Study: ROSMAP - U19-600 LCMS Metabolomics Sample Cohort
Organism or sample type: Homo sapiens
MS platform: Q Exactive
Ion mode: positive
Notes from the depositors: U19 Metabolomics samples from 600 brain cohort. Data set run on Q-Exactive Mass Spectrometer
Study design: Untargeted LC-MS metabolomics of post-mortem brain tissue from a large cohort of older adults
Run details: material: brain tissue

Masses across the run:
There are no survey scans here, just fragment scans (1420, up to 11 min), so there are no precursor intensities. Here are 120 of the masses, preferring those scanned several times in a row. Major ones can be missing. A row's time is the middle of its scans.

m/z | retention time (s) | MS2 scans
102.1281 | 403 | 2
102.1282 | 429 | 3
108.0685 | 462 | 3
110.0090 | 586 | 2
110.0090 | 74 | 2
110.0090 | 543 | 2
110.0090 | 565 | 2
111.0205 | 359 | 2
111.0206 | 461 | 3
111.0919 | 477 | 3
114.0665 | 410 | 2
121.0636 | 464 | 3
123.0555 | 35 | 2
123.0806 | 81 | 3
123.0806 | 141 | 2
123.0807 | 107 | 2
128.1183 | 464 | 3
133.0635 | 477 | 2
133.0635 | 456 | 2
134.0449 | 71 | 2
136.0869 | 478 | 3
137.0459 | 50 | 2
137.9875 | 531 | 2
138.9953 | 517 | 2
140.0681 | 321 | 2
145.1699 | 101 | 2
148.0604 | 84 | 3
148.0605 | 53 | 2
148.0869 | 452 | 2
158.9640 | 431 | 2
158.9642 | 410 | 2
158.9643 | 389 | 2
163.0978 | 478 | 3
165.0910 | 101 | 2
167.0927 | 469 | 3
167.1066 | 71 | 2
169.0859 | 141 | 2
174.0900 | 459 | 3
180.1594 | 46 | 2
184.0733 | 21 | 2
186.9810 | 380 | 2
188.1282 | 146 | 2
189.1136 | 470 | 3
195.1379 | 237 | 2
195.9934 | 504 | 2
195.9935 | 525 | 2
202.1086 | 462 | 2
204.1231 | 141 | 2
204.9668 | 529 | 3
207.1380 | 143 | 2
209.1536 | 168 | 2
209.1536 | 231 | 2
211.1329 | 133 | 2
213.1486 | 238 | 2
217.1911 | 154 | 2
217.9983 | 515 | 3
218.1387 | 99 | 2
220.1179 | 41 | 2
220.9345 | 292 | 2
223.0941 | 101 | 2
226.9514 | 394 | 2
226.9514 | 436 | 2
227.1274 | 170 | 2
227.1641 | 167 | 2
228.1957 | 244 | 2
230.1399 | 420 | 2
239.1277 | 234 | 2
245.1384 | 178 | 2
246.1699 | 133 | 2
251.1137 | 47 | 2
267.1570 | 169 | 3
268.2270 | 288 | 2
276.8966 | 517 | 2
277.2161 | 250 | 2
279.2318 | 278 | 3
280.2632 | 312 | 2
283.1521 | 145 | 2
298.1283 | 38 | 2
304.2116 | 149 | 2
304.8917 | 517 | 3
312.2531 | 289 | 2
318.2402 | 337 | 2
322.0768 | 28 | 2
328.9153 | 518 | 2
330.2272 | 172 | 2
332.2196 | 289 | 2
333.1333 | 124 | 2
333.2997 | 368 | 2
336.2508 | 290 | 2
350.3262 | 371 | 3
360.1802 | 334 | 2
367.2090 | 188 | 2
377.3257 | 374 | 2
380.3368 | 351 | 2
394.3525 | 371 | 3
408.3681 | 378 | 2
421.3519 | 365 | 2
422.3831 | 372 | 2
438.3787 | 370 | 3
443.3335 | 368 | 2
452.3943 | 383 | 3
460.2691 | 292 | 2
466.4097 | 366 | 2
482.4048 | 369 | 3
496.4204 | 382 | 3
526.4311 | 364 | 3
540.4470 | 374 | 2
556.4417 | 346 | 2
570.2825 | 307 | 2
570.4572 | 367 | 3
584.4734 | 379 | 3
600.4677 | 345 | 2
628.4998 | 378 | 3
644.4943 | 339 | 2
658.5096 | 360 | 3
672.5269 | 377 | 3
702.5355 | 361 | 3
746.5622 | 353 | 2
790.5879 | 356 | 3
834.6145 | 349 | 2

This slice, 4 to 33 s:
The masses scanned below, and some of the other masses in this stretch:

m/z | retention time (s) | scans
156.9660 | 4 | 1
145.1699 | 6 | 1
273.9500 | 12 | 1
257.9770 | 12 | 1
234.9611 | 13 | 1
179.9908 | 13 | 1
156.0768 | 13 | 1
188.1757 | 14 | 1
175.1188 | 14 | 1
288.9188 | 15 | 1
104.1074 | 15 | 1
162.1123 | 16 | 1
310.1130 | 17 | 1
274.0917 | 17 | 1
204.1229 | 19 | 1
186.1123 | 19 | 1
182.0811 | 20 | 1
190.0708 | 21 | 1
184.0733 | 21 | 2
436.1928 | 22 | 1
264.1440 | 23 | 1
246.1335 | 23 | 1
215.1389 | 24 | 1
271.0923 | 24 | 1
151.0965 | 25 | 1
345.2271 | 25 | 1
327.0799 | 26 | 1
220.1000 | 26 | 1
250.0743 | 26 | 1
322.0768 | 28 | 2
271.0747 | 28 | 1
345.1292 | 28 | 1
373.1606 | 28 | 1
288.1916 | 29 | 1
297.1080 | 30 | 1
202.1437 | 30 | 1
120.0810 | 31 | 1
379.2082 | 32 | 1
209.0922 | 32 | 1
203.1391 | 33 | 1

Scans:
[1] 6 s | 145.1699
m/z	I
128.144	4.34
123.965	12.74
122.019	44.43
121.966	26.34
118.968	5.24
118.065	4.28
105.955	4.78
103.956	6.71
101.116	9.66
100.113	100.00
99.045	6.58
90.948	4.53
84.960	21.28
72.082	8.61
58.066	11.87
Ion C8H21N2+, likely [M+H]+ of C8H20N2; structure open. Likely class: Organonitrogen compounds.

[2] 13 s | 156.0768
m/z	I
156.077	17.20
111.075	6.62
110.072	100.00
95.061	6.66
C6H9N3O2, seen as [M+H]+; assigned to histidine, NC(Cc1c[nH]cn1)C(=O)O. Likely class: Carboxylic acids and derivatives.
Candidates for C6H9N3O2 [M+H]+, with the chance of each: histidine, NC(Cc1c[nH]cn1)C(=O)O: 91%; none of these: 9%

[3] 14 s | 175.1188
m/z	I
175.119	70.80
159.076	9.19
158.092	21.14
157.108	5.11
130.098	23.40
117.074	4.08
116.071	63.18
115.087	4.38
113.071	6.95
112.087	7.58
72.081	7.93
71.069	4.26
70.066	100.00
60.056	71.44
Composition C6H15N4O2+; not identified further. Likely class: Carboxylic acids and derivatives.

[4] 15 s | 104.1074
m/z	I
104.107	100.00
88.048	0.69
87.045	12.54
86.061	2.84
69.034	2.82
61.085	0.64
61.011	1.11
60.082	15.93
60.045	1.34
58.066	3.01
Composition C5H14NO+; not identified further. Likely class: Organonitrogen compounds. May be an in-source fragment.

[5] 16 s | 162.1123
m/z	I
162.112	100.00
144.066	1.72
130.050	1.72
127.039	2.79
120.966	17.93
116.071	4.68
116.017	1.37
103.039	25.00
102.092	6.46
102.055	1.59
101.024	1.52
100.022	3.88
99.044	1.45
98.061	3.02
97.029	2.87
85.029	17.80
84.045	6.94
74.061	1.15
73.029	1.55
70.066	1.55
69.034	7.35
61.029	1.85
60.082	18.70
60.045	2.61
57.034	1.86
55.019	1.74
Composition C7H16NO3+; not identified further.

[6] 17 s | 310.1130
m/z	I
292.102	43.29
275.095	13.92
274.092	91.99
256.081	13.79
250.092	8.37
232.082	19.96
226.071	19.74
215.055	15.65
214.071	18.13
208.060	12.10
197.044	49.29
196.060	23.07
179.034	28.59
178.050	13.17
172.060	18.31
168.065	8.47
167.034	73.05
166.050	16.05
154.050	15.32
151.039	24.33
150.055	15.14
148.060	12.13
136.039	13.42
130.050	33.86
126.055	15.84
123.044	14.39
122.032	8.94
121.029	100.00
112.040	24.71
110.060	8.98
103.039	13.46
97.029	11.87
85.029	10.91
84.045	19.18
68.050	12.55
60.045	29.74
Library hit: N-acetylneuraminate; C11H19NO9; [M+H]+; CC(O)=NC1C(O)CC(O)(C(=O)O)OC1C(O)C(O)CO. The isomer Aceneuramic acid (CC(=O)NC(C(O)CC(=O)C(=O)O)C(O)C(O)C(O)CO) fits about as well.

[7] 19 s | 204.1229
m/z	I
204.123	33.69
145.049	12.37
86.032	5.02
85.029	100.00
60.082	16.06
Putatively Acetylcarnitine (C9H18NO4, [M]+): CC(=O)OC(CC(=O)O)C[N+](C)(C)C

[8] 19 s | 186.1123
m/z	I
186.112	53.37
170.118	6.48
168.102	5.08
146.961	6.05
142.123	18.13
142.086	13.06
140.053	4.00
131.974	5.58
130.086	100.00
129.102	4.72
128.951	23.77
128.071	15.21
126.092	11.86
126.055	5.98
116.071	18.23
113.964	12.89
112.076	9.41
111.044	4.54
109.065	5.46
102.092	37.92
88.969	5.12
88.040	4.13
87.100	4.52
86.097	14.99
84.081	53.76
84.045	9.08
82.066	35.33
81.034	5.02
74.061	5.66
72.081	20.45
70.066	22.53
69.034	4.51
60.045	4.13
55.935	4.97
Composition C9H16NO3+; not identified further.

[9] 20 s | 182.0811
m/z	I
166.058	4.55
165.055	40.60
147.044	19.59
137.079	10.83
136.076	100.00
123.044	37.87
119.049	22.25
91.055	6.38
Putatively Tyrosine (C9H11NO3, [M+H]+): NC(Cc1ccc(O)cc1)C(=O)O Stereochemistry is not determined. Class: Organic acids and derivatives / Carboxylic acids and derivatives.

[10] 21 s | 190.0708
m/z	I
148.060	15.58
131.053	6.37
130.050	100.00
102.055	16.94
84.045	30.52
Neutral formula C7H11NO5 ([M+H]+); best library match N-acetyl-dl-glutamic acid, SMILES O=C(C)NC(CCC(=O)O)C(=O)O.

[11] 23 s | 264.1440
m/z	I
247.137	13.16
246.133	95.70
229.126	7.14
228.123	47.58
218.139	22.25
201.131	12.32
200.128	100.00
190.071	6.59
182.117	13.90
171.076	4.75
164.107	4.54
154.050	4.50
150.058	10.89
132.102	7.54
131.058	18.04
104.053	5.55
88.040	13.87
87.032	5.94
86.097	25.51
Ion C11H22NO6+, likely [M+H]+ of C11H21NO6; structure open.
Candidates for C11H21NO6 [M+H]+, with the chance of each: CC(C)CC(NCC(=O)C(O)C(O)CO)C(=O)O: 19%; CC(C)CC(NCC1(O)OCC(O)C1O)C(=O)O (in silico): 6%; none of these: 75%

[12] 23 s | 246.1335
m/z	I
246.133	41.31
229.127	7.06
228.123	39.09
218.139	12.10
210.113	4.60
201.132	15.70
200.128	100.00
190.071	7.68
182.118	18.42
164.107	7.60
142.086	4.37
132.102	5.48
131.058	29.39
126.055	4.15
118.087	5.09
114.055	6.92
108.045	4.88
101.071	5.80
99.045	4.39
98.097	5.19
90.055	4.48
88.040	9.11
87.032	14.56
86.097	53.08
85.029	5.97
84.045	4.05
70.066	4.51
Appears at about the same time as scan 11, and the two masses fit one molecule, C11H21NO6, as [M+H]+ there and [M+H-H2O]+ here. So this ion is probably C11H20NO5+.

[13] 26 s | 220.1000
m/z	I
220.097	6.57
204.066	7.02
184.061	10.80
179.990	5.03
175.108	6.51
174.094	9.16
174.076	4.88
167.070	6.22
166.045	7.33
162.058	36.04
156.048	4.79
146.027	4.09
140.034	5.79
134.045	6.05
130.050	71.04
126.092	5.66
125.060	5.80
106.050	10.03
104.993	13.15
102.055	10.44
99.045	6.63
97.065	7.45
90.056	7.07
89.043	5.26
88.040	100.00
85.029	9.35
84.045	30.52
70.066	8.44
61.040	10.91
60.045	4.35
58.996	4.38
Ion C9H18NO3S+, likely [M+H]+ of C9H17NO3S; structure open. Likely class: Carboxylic acids and derivatives.

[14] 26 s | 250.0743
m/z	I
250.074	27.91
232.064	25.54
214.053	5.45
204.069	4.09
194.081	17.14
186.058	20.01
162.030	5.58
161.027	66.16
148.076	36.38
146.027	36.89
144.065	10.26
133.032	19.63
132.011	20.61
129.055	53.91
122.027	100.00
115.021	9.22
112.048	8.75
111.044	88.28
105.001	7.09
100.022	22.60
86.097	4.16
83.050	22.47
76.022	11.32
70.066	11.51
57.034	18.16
Ion C9H16NO5S+, likely [M+H]+ of C9H15NO5S; structure open.
Candidates for C9H15NO5S [M+H]+, with the chance of each: CCC(=O)CC(SCC(N)C(=O)O)C(=O)O (in silico): 12%; none of these: 88%

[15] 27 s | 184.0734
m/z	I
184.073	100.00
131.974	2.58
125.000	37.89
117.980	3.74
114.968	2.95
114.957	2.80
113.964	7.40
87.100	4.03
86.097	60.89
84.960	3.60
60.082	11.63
[M+H]+ of Phosphocholine (C5H14NO4P); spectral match. O(CC[N+](C)(C)C)P(=O)([O-])O Stereochemistry is not determined.

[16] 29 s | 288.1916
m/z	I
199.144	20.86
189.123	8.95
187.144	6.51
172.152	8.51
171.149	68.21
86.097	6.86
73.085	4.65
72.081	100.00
Ion C13H26N3O4+, likely [M+H]+ of C13H25N3O4; structure open.
Candidates for C13H25N3O4 [M+H]+, with the chance of each: Val-Val-Ala, CC(NC(=O)C(NC(=O)C(N)C(C)C)C(C)C)C(=O)O: 27%; Val-Ala-Val, CC(NC(=O)C(N)C(C)C)C(=O)NC(C(=O)O)C(C)C: 7%; none of these: 66%

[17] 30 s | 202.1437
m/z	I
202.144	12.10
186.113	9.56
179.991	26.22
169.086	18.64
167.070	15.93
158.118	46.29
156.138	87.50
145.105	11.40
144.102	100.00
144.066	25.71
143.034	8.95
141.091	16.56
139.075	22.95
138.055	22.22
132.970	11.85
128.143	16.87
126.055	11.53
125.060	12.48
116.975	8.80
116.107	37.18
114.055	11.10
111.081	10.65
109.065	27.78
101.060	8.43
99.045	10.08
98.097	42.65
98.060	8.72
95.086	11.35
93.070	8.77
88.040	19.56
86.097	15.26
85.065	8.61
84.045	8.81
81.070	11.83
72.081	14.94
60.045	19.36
Ion C10H20NO3+, likely [M+H]+ of C10H19NO3; structure open. Likely class: Carboxylic acids and derivatives.
Candidates for C10H19NO3 [M+H]+, with the chance of each: CC(=O)CC(C)NC(C(=O)O)C(C)C: 16%; CC(=O)CCNC(CC(C)C)C(=O)O (in silico): 6%; none of these: 78%

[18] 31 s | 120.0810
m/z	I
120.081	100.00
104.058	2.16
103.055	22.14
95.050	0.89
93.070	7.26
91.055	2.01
Composition C8H10N+; not identified further. May be an in-source fragment.

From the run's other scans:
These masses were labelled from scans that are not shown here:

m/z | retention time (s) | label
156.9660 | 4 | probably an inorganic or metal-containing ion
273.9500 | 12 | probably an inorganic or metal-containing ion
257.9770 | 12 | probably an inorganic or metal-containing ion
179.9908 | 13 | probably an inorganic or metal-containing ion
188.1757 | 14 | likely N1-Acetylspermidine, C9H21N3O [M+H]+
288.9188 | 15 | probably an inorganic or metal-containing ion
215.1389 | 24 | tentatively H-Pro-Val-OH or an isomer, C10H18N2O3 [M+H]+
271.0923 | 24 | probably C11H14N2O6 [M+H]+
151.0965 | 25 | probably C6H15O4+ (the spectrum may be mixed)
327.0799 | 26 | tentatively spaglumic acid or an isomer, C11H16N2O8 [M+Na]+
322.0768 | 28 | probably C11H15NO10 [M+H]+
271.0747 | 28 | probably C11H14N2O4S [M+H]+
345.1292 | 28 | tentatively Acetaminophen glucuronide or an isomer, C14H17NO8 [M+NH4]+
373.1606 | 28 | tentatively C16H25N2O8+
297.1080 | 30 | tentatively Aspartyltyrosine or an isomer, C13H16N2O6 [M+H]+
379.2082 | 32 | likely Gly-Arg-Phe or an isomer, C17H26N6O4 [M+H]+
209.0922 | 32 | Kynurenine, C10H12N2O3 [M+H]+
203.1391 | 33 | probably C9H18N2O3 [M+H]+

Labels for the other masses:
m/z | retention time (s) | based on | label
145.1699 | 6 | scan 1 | probably C8H20N2 [M+H]+
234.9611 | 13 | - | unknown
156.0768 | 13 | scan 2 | histidine, C6H9N3O2 [M+H]+
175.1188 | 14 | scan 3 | C6H15N4O2+
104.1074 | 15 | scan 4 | C5H14NO+
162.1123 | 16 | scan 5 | C7H16NO3+
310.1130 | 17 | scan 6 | putatively N-acetylneuraminate or an isomer, C11H19NO9 [M+H]+
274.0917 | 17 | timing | probably [M+H-2H2O]+ of the molecule that gives 310.1130 (putatively N-acetylneuraminate or an isomer)
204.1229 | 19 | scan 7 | putatively Acetylcarnitine, C9H18NO4 [M]+
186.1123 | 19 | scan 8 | C9H16NO3+
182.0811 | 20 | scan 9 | putatively Tyrosine, C9H11NO3 [M+H]+
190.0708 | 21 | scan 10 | putatively N-acetyl-dl-glutamic acid, C7H11NO5 [M+H]+
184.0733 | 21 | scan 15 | putatively Phosphocholine, C5H14NO4P [M+H]+
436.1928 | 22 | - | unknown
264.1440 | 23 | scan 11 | probably C11H21NO6 [M+H]+
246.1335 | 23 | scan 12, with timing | probably [M+H-H2O]+ of the molecule that gives 264.1440 (C11H21NO6)
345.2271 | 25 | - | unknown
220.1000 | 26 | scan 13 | probably C9H17NO3S [M+H]+
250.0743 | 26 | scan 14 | probably C9H15NO5S [M+H]+
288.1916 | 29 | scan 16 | probably C13H25N3O4 [M+H]+
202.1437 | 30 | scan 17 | probably C10H19NO3 [M+H]+
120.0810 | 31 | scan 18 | C8H10N+

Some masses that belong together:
- At 17 s, 2 masses probably come from one molecule, putatively N-acetylneuraminate or an isomer (C11H19NO9): 310.1130 [M+H]+ and 274.0917 [M+H-2H2O]+.
- At 23 s, 2 masses probably come from one molecule, C11H21NO6: 264.1440 [M+H]+ and 246.1335 [M+H-H2O]+.